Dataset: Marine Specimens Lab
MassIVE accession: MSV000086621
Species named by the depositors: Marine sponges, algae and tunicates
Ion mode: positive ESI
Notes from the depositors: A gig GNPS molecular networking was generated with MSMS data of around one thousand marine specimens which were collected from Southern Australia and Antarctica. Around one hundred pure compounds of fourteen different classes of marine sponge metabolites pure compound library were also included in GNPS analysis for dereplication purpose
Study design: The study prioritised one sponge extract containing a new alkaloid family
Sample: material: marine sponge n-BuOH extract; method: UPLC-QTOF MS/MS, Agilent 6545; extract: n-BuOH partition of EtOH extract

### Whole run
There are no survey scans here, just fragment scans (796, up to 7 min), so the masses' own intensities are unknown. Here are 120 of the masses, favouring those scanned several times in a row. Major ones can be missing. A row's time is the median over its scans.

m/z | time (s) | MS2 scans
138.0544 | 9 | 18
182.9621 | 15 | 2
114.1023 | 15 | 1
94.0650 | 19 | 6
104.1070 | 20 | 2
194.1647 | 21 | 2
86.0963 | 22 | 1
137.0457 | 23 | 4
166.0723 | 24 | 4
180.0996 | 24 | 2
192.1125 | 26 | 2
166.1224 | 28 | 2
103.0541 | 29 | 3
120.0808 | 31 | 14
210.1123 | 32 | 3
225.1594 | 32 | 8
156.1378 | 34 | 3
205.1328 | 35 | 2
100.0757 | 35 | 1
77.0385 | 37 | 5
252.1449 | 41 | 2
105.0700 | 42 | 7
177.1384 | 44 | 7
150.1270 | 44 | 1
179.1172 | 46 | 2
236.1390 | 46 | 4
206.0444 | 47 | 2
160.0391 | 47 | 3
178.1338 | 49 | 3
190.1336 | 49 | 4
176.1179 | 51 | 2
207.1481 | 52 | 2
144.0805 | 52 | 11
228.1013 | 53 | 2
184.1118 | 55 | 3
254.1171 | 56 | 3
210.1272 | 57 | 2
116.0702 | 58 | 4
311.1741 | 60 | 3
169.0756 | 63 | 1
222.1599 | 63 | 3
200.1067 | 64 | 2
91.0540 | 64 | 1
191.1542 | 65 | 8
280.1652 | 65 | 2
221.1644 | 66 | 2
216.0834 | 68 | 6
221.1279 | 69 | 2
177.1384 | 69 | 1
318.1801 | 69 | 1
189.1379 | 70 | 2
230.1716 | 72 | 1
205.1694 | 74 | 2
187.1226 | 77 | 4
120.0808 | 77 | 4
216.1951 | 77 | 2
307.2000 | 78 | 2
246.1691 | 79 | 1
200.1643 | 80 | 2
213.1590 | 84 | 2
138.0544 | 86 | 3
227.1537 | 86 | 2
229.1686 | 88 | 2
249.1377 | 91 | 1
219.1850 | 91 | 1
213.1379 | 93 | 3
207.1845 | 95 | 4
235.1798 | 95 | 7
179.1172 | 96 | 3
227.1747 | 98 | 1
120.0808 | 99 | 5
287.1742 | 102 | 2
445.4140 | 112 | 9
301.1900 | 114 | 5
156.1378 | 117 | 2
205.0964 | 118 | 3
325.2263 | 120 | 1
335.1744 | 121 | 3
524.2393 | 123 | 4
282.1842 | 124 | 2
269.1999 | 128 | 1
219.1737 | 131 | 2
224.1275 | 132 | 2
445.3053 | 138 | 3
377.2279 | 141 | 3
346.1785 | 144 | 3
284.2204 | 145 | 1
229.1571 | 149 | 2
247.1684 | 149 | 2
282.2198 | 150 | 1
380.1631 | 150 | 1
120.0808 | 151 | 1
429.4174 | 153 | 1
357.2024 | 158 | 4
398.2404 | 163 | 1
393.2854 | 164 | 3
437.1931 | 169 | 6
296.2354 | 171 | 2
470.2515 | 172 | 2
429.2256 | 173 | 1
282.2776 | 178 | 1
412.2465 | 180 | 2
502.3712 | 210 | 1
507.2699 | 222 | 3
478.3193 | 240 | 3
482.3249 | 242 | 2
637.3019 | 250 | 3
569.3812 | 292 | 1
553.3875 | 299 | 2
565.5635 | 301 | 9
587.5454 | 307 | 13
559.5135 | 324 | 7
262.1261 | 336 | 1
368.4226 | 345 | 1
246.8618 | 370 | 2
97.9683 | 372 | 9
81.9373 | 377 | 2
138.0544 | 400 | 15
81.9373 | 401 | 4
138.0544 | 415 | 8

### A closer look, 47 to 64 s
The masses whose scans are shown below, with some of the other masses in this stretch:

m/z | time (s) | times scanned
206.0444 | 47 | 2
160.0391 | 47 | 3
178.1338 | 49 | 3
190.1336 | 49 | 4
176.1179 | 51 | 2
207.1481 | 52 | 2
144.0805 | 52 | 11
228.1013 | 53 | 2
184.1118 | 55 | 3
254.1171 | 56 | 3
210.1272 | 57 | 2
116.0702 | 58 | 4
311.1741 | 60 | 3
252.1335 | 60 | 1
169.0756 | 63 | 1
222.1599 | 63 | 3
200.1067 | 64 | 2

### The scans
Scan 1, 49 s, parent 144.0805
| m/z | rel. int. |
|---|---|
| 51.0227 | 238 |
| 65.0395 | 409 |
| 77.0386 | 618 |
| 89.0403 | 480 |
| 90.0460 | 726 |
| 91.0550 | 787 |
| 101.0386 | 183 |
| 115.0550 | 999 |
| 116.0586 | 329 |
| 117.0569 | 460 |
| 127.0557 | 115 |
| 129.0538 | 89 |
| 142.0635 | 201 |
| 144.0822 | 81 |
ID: Ion formula C10H10N+; adduct and structure open.
Assigned peaks: 51.0227 C4H3+ (C6H7N lost) | 65.0395 C5H5+ (C5H5N lost) | 77.0386 C6H5+ (C4H5N lost) | 91.0550 C7H7+ (C3H3N lost) | 101.0386 C8H5+ (C2H5N lost) | 115.0550 C9H7+ (CH3N lost) | 144.0822 C10H10N+ precursor

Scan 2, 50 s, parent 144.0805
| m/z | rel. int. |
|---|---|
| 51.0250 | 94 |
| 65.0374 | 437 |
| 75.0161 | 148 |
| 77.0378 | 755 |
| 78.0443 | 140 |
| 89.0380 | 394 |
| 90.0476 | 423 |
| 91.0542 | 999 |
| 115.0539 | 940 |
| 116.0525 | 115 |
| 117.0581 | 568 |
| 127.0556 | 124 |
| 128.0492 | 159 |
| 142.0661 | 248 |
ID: Ion formula C10H10N+; adduct and structure open.
Assigned peaks: 65.0374 C5H5+ (C5H5N lost) | 77.0378 C6H5+ (C4H5N lost) | 89.0380 C7H5+ (C3H5N lost) | 91.0542 C7H7+ (C3H3N lost) | 115.0539 C9H7+ (CH3N lost) | 127.0556 C10H7+ (NH3 lost) | 128.0492 C9H6N+ (CH4 lost)

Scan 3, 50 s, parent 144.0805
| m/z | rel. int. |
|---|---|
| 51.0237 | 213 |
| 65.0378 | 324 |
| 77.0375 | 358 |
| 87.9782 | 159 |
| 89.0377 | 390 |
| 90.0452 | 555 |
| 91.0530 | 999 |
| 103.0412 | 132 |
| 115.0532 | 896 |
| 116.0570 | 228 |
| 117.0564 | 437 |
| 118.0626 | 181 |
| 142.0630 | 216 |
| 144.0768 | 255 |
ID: Ion formula C10H10N+; adduct and structure open.
Assigned peaks: 51.0237 C4H3+ (C6H7N lost) | 65.0378 C5H5+ (C5H5N lost) | 77.0375 C6H5+ (C4H5N lost) | 89.0377 C7H5+ (C3H5N lost) | 91.0530 C7H7+ (C3H3N lost) | 115.0532 C9H7+ (CH3N lost)

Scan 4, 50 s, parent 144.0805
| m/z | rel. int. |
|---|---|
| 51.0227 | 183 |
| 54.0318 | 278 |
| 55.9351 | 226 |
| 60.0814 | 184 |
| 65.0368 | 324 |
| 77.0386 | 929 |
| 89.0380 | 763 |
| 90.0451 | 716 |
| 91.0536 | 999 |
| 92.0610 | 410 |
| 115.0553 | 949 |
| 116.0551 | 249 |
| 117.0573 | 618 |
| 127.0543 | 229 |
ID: Ion formula C10H10N+; adduct and structure open.
Assigned peaks: 51.0227 C4H3+ (C6H7N lost) | 77.0386 C6H5+ (C4H5N lost) | 89.0380 C7H5+ (C3H5N lost) | 91.0536 C7H7+ (C3H3N lost) | 115.0553 C9H7+ (CH3N lost) | 127.0543 C10H7+ (NH3 lost)

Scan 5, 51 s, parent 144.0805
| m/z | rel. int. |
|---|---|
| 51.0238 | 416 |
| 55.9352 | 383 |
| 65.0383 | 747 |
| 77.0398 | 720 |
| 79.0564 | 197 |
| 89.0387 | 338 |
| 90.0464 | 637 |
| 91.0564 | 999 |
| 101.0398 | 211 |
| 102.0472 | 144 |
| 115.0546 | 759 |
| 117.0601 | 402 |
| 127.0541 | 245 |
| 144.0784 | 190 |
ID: Ion formula C10H10N+; adduct and structure open.
Assigned peaks: 51.0238 C4H3+ (C6H7N lost) | 65.0383 C5H5+ (C5H5N lost) | 77.0398 C6H5+ (C4H5N lost) | 89.0387 C7H5+ (C3H5N lost) | 101.0398 C8H5+ (C2H5N lost) | 115.0546 C9H7+ (CH3N lost) | 127.0541 C10H7+ (NH3 lost)

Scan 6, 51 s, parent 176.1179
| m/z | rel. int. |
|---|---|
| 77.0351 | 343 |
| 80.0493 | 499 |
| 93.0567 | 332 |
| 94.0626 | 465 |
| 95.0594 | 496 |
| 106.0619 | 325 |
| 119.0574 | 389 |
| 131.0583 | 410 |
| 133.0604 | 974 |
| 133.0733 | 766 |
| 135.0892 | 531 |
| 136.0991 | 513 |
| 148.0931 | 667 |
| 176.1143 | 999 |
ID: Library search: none. No formula scored well. Low-mass fragments fit 80.0493 C5H6N+.

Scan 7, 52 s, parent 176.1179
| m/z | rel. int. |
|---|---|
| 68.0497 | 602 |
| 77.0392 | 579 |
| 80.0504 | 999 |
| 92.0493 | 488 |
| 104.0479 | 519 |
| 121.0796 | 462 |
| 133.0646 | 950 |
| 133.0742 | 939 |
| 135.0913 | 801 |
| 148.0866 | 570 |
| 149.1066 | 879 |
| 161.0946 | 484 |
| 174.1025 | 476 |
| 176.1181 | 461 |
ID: Ion formula probably C10H14N3+.
Assigned peaks: 68.0497 C4H6N+ | 77.0392 C6H5+ (C4H9N3 lost) | 80.0504 C5H6N+ (C5H8N2 lost) | 92.0493 C6H6N+ (C4H8N2 lost) | 104.0479 C7H6N+ (C3H8N2 lost) | 135.0913 C8H11N2+ (C2H3N lost) | 148.0866 C8H10N3+ (C2H4 lost) | 149.1066 C9H13N2+ (HCN lost) | 176.1181 C10H14N3+ precursor

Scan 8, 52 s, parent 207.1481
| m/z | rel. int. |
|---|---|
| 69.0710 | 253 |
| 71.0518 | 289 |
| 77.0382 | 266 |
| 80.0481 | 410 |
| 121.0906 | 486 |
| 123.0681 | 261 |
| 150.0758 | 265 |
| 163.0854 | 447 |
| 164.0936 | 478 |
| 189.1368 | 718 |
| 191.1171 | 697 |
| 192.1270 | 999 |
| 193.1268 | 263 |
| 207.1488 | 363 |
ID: Ion C12H19N2O+, likely [M+H]+ of C12H18N2O; structure open.
Assigned peaks: 69.0710 C5H9+ | 77.0382 C6H5+ | 80.0481 C5H6N+ | 163.0854 C9H11N2O+ (C3H8 lost) | 189.1368 C12H17N2+ (H2O lost) | 191.1171 C11H15N2O+ (CH4 lost) | 207.1488 C12H19N2O+ precursor
Chance of each structure for C12H18N2O [M+H]+: 0.20 Agrocybenine, CC1=C2NC(C)(C)CC2=NC(C)(C)C1=O | 0.03 Monarubin A, C=C(CC)c1cnc(CC(C)C)c(=O)[nH]1 | 0.77 none of these

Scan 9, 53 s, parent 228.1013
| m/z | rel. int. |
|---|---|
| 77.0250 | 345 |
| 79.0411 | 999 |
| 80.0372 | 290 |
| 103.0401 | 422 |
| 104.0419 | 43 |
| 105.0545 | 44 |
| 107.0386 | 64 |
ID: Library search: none. Formula candidates: C6H18N3O4S+ 0.14.

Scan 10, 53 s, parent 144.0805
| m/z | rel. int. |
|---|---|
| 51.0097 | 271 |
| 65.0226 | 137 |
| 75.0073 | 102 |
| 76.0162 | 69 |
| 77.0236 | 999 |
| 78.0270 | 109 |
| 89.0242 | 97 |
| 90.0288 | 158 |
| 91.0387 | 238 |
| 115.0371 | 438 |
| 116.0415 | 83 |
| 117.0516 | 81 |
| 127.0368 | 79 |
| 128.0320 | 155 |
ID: Ion formula C10H10N+; adduct and structure open. A better scan would help confirm this. Much of the strong signal is not assigned to this ion.

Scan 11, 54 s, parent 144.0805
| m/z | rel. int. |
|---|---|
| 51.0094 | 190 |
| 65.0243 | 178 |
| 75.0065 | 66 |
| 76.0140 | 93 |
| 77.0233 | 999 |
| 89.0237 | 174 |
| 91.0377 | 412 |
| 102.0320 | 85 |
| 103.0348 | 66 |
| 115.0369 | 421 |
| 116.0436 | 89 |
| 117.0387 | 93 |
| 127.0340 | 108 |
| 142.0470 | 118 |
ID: Ion formula C10H10N+; adduct and structure open. A better scan would help confirm this. Much of the strong signal is not assigned to this ion.

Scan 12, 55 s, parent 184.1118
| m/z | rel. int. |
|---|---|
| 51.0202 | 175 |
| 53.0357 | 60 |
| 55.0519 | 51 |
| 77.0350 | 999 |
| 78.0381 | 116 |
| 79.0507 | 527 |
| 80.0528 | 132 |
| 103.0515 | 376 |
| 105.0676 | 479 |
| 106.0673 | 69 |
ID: Ion formula probably C13H14N+. This ion alone may not settle the call. Much of the strong signal is not assigned to this ion.

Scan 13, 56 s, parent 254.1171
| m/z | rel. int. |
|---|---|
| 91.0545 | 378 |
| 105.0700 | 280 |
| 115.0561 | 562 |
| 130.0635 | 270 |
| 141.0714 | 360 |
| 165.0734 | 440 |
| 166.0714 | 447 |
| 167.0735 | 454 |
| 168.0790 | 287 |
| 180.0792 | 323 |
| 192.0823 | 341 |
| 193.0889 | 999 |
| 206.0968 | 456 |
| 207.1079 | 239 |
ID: Ion C16H16NO2+, likely [M+H]+ of C16H15NO2; structure open.
Assigned peaks: 91.0545 C7H7+ | 105.0700 C8H9+ | 130.0635 C9H8N+ | 168.0790 C12H10N+ (C4H6O2 lost) | 180.0792 C13H10N+ (C3H6O2 lost) | 192.0823 C14H10N+ (C2H6O2 lost) | 206.0968 C15H12N+ (CH4O2 lost)

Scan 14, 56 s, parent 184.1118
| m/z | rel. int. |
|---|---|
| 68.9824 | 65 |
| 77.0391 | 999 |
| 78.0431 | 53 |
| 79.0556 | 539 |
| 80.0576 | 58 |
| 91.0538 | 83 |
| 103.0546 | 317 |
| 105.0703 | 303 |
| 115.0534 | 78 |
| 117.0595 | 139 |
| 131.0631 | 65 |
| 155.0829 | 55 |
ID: Ion formula C13H14N+; adduct and structure open.
Assigned peaks: 77.0391 C6H5+ | 79.0556 C6H7+ | 91.0538 C7H7+ (C6H7N lost) | 103.0546 C8H7+ (C5H7N lost) | 105.0703 C8H9+ (C5H5N lost) | 115.0534 C9H7+ (C4H7N lost)

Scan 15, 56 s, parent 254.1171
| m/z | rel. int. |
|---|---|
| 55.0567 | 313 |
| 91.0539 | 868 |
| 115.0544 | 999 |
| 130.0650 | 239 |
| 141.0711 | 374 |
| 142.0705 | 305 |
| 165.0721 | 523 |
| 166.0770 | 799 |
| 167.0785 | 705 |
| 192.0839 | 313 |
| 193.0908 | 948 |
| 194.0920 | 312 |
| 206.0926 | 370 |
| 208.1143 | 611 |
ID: Ion C16H16NO2+, likely [M+H]+ of C16H15NO2; structure open. Much of the strong signal is not assigned to this ion.

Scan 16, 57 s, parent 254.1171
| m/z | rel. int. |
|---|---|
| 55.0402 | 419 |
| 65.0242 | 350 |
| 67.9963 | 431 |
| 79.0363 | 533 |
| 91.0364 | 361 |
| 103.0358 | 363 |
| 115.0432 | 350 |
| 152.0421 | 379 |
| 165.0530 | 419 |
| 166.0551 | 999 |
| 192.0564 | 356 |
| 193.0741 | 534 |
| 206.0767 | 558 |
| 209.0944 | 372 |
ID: Ion formula C16H16NO2+; adduct and structure open. A better scan would help confirm this. Much of the strong signal is not assigned to this ion.

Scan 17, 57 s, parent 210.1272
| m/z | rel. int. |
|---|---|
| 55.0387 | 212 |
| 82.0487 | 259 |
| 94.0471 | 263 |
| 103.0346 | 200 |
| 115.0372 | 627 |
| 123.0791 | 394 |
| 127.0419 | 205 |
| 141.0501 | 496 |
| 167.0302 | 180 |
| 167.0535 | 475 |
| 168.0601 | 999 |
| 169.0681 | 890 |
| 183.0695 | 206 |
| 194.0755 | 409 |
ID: Ion formula C15H16N+; adduct and structure open. A better scan would help confirm this. Much of the strong signal is not assigned to this ion.

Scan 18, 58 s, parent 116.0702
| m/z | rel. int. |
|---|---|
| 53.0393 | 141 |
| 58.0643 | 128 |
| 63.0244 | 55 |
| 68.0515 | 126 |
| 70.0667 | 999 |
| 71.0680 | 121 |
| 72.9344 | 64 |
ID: Ion formula C5H10NO2+; adduct and structure open. A better scan would help confirm this.

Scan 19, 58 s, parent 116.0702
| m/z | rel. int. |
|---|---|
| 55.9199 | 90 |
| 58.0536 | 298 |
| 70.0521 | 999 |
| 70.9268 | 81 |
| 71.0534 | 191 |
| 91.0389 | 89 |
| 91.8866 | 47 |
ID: Ion formula probably C5H10NO2+. Much of the strong signal is not assigned to this ion.

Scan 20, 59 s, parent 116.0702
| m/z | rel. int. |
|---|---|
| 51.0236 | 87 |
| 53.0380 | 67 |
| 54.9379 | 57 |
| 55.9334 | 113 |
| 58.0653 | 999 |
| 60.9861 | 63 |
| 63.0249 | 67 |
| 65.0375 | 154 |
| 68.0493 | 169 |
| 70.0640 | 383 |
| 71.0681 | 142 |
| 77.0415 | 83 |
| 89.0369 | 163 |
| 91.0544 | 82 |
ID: Tentatively Proline, O=C(O)C1CCCN1 (C5H9NO2, [M+H]+). A better scan would help confirm this.
Assigned peaks: 51.0236 C4H3+ | 53.0380 C4H5+ (CH5NO2 lost) | 58.0653 C3H8N+ (C2H2O2 lost) | 68.0493 C4H6N+ (CH4O2 lost) | 70.0640 C4H8N+ (CH2O2 lost)
Chance of each structure for C5H9NO2 [M+H]+: 0.52 Proline, O=C(O)C1CCCN1 | 0.03 Allylglycine, C=CCC(N)C(=O)O | 0.45 none of these

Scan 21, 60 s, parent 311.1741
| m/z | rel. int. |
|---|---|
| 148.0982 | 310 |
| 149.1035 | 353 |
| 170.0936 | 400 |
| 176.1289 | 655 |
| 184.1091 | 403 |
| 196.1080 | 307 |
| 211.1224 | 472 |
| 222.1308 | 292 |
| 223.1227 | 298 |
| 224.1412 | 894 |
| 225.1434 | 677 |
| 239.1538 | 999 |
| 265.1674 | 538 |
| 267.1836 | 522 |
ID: Ion C19H23N2O2+, likely [M+H]+ of C19H22N2O2; structure open.
Assigned peaks: 211.1224 C14H15N2+ | 223.1227 C15H15N2+ (C4H8O2 lost) | 224.1412 C16H18N+ (C3H5NO2 lost) | 239.1538 C16H19N2+ (C3H4O2 lost) | 265.1674 C18H21N2+ (CH2O2 lost) | 267.1836 C18H23N2+ (CO2 lost)
Chance of each structure for C19H22N2O2 [M+H]+: 0.38 Cc1cc2nc3c(nc2cc1C)C1(C(=O)O)CCC3(C)C1(C)C | 0.62 none of these

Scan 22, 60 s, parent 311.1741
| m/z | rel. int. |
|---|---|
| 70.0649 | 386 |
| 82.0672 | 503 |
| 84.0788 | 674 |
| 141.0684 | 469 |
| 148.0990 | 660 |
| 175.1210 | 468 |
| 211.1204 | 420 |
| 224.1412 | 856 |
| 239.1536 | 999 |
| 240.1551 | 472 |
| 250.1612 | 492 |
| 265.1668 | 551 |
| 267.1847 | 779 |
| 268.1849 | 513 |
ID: Ion C19H23N2O2+, likely [M+H]+ of C19H22N2O2; structure open.

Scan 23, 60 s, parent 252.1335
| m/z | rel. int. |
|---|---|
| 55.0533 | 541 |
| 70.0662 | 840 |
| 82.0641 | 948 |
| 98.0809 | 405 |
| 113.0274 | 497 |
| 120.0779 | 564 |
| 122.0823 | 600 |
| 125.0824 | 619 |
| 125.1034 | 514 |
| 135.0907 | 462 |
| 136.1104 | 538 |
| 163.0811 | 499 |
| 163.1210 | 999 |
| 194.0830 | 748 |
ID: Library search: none. Formula candidates: C12H18N3O3+ 0.31. Low-mass fragments fit 70.0662 C4H8N+, 55.0533 C4H7+.

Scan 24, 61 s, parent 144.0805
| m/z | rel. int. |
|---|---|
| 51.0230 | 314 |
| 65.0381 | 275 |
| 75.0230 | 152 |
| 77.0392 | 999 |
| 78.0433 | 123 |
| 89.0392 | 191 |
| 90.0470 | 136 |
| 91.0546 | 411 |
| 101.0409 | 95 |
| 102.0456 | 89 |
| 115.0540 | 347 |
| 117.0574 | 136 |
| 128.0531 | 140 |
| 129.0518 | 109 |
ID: Ion formula C10H10N+; adduct and structure open.
Assigned peaks: 51.0230 C4H3+ (C6H7N lost) | 65.0381 C5H5+ (C5H5N lost) | 77.0392 C6H5+ (C4H5N lost) | 89.0392 C7H5+ (C3H5N lost) | 91.0546 C7H7+ (C3H3N lost) | 115.0540 C9H7+ (CH3N lost)

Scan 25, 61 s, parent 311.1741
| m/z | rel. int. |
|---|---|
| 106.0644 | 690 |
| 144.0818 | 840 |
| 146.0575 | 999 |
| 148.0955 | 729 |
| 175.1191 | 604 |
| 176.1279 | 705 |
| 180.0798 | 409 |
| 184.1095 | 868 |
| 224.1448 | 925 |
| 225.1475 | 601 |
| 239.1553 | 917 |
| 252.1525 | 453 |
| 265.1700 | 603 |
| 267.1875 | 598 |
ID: Ion C19H23N2O2+, likely [M+H]+ of C19H22N2O2; structure open.
Assigned peaks: 106.0644 C7H8N+ | 144.0818 C10H10N+ | 180.0798 C13H10N+ | 224.1448 C16H18N+ (C3H5NO2 lost) | 239.1553 C16H19N2+ (C3H4O2 lost) | 265.1700 C18H21N2+ (CH2O2 lost) | 267.1875 C18H23N2+ (CO2 lost)

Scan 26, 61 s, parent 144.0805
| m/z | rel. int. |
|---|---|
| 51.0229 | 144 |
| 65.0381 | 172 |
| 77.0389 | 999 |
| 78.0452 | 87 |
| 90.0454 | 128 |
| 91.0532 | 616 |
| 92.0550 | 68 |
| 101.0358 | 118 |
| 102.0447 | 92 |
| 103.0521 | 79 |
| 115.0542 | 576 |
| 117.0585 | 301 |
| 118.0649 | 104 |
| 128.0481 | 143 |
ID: Ion formula C10H10N+; adduct and structure open.
Assigned peaks: 51.0229 C4H3+ (C6H7N lost) | 65.0381 C5H5+ (C5H5N lost) | 77.0389 C6H5+ (C4H5N lost) | 91.0532 C7H7+ (C3H3N lost) | 115.0542 C9H7+ (CH3N lost) | 118.0649 C8H8N+ (C2H2 lost) | 128.0481 C9H6N+ (CH4 lost)

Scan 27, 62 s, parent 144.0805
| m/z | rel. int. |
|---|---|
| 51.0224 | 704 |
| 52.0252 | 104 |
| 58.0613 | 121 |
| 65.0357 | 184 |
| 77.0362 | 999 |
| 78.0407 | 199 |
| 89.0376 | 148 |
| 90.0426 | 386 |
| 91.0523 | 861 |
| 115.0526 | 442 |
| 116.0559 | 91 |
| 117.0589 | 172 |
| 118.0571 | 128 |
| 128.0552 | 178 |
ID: Ion formula probably C10H10N+. A better scan would help confirm this. Much of the strong signal is not assigned to this ion.

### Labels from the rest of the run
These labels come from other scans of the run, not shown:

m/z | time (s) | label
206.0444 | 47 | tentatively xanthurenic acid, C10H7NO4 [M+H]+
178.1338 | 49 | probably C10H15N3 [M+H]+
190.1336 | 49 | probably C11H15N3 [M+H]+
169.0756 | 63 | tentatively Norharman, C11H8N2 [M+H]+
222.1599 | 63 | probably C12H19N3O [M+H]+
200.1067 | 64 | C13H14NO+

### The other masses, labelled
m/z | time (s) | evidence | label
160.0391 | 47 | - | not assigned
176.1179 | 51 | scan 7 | tentatively C10H14N3+
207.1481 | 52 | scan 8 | probably C12H18N2O [M+H]+
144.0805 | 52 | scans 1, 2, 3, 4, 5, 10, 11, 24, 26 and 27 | C10H10N+
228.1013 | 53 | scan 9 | not assigned
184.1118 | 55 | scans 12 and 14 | tentatively C13H14N+ (the spectrum may be mixed)
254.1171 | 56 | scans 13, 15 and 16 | probably C16H15NO2 [M+H]+
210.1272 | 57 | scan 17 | probably C15H16N+ (the spectrum may be mixed)
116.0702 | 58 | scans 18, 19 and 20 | tentatively Proline, C5H9NO2 [M+H]+
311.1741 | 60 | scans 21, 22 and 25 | probably C19H22N2O2 [M+H]+
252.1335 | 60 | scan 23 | not assigned